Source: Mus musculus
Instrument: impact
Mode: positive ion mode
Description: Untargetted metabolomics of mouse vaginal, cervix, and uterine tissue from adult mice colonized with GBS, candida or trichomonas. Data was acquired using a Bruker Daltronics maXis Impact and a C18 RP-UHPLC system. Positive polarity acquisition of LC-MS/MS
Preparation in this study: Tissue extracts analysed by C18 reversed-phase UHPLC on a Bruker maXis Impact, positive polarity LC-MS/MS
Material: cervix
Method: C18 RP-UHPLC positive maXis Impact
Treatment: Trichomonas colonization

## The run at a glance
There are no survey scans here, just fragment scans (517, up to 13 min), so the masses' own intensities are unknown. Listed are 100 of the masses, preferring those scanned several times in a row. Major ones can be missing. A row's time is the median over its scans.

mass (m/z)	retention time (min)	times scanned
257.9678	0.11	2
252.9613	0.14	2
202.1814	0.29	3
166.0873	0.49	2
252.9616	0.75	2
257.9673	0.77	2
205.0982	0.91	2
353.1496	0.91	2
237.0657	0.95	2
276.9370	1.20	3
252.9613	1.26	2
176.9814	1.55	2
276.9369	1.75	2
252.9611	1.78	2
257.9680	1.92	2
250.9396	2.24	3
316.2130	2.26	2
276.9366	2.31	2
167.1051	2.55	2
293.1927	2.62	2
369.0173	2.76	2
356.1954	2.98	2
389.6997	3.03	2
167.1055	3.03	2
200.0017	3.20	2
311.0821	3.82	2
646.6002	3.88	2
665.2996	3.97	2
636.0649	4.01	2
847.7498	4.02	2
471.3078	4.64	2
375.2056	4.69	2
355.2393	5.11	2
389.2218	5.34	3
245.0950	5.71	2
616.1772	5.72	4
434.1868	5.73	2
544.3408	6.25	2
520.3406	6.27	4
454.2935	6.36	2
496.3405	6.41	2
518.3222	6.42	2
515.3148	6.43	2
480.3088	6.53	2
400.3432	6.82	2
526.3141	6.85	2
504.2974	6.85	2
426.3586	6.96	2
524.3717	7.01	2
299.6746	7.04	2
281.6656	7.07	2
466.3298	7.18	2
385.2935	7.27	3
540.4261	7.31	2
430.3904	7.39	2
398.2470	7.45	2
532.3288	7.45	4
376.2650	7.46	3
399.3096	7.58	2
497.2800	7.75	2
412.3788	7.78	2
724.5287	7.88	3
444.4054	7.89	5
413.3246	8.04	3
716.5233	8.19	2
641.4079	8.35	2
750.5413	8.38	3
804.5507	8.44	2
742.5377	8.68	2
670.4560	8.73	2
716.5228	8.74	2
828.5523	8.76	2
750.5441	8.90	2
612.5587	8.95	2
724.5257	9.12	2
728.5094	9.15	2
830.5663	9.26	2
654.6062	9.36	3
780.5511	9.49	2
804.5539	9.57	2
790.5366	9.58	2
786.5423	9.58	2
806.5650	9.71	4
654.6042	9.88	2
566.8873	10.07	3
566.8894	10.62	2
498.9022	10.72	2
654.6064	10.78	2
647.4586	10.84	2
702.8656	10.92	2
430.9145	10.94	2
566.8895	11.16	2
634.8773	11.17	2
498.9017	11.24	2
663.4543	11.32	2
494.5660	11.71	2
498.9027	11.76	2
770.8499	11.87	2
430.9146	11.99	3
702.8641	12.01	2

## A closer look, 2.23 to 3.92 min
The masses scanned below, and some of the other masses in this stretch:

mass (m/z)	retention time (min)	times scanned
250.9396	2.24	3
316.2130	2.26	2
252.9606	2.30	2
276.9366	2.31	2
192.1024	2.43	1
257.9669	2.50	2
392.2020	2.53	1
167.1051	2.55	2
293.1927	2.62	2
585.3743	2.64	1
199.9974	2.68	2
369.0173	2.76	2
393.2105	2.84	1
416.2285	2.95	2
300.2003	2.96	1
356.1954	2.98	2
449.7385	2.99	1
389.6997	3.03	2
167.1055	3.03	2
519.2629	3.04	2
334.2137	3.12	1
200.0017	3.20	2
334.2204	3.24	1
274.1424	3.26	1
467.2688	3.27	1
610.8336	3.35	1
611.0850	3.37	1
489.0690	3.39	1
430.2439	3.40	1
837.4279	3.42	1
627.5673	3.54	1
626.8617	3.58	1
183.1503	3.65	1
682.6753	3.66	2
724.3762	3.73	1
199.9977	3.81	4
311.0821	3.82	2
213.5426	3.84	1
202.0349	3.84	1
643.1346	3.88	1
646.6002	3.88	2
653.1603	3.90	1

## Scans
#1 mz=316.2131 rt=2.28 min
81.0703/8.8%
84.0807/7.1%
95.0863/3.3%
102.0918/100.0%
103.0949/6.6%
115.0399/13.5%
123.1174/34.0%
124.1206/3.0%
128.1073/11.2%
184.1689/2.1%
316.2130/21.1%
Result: C16H30NO5+; most likely C16H29NO5 as [M+H]+. No structure assigned. Likely class: Fatty Acyls.
Structure candidates for C16H29NO5 [M+H]+, most likely first:
  COC(=O)CCC(=O)OCCN1C(C)(C)CC(O)CC1(C)C: 0.11
  CC1(C)CC(OC(=O)CCCC(=O)O)CC(C)(C)N1CCO (in silico): 0.03
  COC(=O)CCC(=O)OC1CC(C)(C)N(CCO)C(C)(C)C1 (in silico): 0.03
  not listed: 0.83
Fragment ions:
  81.0703 C6H9+
  84.0807 C5H10N+
  102.0918 C5H12NO+
  115.0399 C5H7O3+
  123.1174 C9H15+
  128.1073 C7H14NO+
  316.2130 precursor

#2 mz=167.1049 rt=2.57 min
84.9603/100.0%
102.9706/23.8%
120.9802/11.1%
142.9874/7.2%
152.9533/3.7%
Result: Likely inorganic or metal-containing ion.

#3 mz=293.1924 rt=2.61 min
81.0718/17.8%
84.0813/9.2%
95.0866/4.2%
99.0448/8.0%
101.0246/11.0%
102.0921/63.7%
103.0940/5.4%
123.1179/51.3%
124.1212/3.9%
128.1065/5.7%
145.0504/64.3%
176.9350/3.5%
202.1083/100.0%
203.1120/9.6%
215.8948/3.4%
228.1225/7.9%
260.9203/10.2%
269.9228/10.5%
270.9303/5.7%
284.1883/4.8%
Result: Fragments with one fitting formula: 123.1179 C9H15+, 84.0813 C5H10N+.

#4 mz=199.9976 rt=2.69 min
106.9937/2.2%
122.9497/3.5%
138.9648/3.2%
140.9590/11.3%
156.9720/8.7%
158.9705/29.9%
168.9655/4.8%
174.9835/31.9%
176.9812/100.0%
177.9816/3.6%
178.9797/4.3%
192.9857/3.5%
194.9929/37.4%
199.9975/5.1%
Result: Likely inorganic or metal-containing ion.

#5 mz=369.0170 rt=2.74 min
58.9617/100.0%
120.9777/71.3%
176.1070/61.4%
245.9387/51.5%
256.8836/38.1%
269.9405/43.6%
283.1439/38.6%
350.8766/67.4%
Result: Likely inorganic or metal-containing ion.

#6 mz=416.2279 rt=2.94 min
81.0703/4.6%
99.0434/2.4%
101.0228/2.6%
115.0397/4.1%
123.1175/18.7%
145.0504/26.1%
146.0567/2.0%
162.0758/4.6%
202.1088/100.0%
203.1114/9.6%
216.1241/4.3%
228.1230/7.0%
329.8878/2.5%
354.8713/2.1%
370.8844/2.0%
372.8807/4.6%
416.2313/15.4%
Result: C20H34NO8+; most likely C20H33NO8 as [M+H]+. No structure assigned.
Structure candidates for C20H33NO8 [M+H]+, most likely first:
  COC(=O)CCC(=O)OC1CC(C)(C)N(CCOC(=O)CCC(=O)O)C(C)(C)C1 (in silico): 0.21
  not listed: 0.79
Fragment ions:
  81.0703 C6H9+
  115.0397 C5H7O3+
  123.1175 C9H15+
  145.0504 C6H9O4+
  162.0758 C6H12NO4+
  202.1088 C9H16NO4+
  216.1241 C10H18NO4+
  228.1230 C11H18NO4+
  416.2313 precursor

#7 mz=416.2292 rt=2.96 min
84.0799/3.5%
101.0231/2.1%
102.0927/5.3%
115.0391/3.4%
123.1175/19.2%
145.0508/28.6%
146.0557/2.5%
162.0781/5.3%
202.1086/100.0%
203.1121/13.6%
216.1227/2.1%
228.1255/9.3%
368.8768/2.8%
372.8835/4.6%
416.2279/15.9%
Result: C20H34NO8+; most likely C20H33NO8 as [M+H]+. No structure assigned. This scan alone may not settle the call.
Fragment ions:
  102.0927 C5H12NO+
  123.1175 C9H15+
  145.0508 C6H9O4+
  202.1086 C9H16NO4+
  416.2279 precursor

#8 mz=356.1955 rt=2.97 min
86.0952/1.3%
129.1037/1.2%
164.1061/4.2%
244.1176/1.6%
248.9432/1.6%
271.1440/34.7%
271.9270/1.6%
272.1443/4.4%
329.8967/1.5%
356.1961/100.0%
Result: C18H27N3NaO3+; most likely C18H27N3O3 as [M+Na]+. No structure assigned. Another ion of the same compound would help confirm this.
Fragment ions:
  164.1061 C8H15NNaO+
  271.1440 C14H20N2NaO2+ loss of C4H7NO
  356.1961 precursor

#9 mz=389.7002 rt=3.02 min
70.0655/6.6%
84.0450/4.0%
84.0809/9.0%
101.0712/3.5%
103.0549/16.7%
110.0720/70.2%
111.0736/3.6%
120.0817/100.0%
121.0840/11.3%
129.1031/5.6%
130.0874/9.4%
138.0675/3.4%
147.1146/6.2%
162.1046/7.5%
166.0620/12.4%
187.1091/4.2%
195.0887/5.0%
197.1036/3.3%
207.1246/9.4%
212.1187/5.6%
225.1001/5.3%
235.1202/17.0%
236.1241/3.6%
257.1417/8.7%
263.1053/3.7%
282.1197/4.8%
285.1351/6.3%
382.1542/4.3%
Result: Fragments with one fitting formula: 130.0874 C6H12NO2+, 129.1031 C6H13N2O+, 120.0817 C8H10N+, 110.0720 C5H8N3+, 103.0549 C8H7+, 84.0809 C5H10N+, 70.0655 C4H8N+.

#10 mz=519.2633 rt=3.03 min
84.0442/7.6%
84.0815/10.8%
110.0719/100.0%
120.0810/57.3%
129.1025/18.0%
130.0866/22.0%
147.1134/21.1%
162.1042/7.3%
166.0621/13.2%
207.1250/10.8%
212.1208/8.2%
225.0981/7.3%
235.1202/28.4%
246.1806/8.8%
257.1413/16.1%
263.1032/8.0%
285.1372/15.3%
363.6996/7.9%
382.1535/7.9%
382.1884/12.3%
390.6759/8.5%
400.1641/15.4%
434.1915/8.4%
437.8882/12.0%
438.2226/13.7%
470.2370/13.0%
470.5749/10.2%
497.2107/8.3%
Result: Fragments with one fitting formula: 147.1134 C6H15N2O2+, 130.0866 C6H12NO2+, 129.1025 C6H13N2O+, 120.0810 C8H10N+, 110.0719 C5H8N3+, 84.0815 C5H10N+, 84.0442 C4H6NO+.

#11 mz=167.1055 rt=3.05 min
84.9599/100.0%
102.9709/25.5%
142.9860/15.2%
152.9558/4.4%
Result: Likely inorganic or metal-containing ion.

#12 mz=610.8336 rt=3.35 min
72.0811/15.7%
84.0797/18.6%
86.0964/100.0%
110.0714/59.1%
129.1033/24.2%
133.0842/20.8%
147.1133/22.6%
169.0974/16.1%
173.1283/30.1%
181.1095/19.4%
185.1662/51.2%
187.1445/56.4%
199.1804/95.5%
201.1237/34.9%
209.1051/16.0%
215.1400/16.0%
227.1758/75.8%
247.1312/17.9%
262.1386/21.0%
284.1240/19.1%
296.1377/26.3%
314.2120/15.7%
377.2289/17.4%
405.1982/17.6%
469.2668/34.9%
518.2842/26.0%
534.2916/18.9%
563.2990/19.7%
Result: Fragments with one fitting formula: 147.1133 C6H15N2O2+, 129.1033 C6H13N2O+, 110.0714 C5H8N3+, 86.0964 C5H12N+, 72.0811 C4H10N+.

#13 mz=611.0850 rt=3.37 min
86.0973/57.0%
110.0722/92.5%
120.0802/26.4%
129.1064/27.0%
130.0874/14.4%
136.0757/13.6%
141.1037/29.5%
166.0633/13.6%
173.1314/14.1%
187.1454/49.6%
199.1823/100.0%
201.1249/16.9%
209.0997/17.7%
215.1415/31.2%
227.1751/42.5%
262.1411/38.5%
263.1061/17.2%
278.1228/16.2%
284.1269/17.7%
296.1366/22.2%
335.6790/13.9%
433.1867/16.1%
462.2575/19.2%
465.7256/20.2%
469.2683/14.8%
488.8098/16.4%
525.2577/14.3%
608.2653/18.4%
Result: Fragments with one fitting formula: 130.0874 C6H12NO2+, 86.0973 C5H12N+.

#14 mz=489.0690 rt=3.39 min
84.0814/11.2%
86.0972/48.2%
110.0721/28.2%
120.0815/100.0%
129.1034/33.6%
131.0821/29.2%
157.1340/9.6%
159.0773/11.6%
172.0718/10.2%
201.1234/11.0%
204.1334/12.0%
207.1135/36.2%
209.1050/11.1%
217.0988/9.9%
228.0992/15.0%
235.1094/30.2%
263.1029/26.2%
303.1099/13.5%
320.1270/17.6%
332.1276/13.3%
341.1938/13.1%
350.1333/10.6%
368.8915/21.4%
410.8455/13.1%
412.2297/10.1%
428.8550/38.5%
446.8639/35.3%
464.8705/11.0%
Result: Fragments with one fitting formula: 172.0718 C6H10N3O3+, 159.0773 C6H11N2O3+, 157.1340 C8H17N2O+, 131.0821 C5H11N2O2+, 129.1034 C6H13N2O+, 120.0815 C8H10N+, 86.0972 C5H12N+, 84.0814 C5H10N+.

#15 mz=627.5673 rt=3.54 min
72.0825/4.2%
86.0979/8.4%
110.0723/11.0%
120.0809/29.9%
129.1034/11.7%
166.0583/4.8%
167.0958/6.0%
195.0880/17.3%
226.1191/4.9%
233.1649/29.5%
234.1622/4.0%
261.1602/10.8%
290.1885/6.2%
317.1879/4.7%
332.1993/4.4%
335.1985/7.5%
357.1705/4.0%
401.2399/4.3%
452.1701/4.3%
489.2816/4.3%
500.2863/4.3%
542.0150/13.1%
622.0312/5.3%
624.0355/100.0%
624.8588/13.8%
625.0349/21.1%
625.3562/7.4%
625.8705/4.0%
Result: Fragments with one fitting formula: 129.1034 C6H13N2O+, 120.0809 C8H10N+.

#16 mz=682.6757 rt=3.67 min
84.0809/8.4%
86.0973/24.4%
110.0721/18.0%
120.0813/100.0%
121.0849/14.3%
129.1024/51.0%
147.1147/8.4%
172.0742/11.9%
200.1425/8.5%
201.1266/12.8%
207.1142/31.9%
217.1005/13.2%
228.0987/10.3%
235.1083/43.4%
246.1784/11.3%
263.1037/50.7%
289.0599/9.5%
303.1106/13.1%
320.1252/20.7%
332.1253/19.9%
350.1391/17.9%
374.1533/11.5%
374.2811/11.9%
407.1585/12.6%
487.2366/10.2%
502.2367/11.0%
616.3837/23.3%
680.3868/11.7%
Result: Fragments with one fitting formula: 120.0813 C8H10N+, 86.0973 C5H12N+, 84.0809 C5H10N+.

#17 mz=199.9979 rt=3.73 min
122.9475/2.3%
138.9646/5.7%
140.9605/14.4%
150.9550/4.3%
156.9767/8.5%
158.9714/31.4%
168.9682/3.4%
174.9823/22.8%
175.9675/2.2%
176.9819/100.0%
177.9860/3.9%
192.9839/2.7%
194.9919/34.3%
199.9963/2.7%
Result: Likely inorganic or metal-containing ion.

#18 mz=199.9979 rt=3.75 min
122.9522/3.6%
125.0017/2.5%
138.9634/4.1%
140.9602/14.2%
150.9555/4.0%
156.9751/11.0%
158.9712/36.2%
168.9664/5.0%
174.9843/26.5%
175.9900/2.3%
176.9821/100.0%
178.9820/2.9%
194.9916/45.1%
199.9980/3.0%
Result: Likely inorganic or metal-containing ion.

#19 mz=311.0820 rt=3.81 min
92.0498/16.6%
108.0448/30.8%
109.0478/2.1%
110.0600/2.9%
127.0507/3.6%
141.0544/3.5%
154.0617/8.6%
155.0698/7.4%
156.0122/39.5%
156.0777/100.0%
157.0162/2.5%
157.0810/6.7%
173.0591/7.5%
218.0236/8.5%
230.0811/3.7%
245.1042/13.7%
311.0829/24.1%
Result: The ion is C12H15N4O4S+.
Fragment ions:
  92.0498 C6H6N+
  108.0448 C6H6NO+
  154.0617 C6H8N3O2+
  156.0122 C6H6NO2S+
  156.0777 C6H10N3O2+
  218.0236 C6H8N3O4S+ loss of C6H7N
  245.1042 C12H13N4O2+ loss of H2O2S
  311.0829 precursor

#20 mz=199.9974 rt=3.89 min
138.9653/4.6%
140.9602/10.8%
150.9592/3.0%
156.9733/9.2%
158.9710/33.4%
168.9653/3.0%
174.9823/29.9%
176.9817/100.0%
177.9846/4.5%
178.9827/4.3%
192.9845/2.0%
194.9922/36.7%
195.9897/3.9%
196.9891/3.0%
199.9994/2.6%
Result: Likely inorganic or metal-containing ion.

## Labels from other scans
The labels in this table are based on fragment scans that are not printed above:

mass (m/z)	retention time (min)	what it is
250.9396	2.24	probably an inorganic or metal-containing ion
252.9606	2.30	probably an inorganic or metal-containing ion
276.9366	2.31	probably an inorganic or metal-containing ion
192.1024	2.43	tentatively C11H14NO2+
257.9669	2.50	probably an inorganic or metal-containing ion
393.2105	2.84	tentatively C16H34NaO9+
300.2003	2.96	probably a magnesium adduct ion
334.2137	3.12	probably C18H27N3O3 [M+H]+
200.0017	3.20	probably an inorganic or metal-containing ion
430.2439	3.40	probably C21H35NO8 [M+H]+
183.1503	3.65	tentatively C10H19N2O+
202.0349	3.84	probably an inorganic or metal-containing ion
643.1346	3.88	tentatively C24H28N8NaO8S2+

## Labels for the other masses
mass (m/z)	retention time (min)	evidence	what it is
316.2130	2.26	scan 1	probably C16H29NO5 [M+H]+
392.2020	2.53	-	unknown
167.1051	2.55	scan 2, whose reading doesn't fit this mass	unknown
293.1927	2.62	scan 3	unknown
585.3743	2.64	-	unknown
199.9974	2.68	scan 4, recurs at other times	probably an inorganic or metal-containing ion (perhaps background, or a peak's tail)
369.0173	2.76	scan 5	probably an inorganic or metal-containing ion
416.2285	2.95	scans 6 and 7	probably C20H33NO8 [M+H]+
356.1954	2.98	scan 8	probably C18H27N3O3 [M+Na]+
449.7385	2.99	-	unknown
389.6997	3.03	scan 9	unknown
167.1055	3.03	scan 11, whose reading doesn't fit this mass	unknown
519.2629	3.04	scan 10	unknown
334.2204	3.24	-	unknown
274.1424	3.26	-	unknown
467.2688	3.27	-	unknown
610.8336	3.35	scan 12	unknown
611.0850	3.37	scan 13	unknown
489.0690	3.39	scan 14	unknown
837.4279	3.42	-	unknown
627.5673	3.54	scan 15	unknown
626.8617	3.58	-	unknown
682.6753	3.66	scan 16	unknown
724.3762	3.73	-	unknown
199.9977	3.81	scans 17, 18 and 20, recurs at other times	probably an inorganic or metal-containing ion (perhaps background, or a peak's tail)
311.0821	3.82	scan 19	C12H15N4O4S+
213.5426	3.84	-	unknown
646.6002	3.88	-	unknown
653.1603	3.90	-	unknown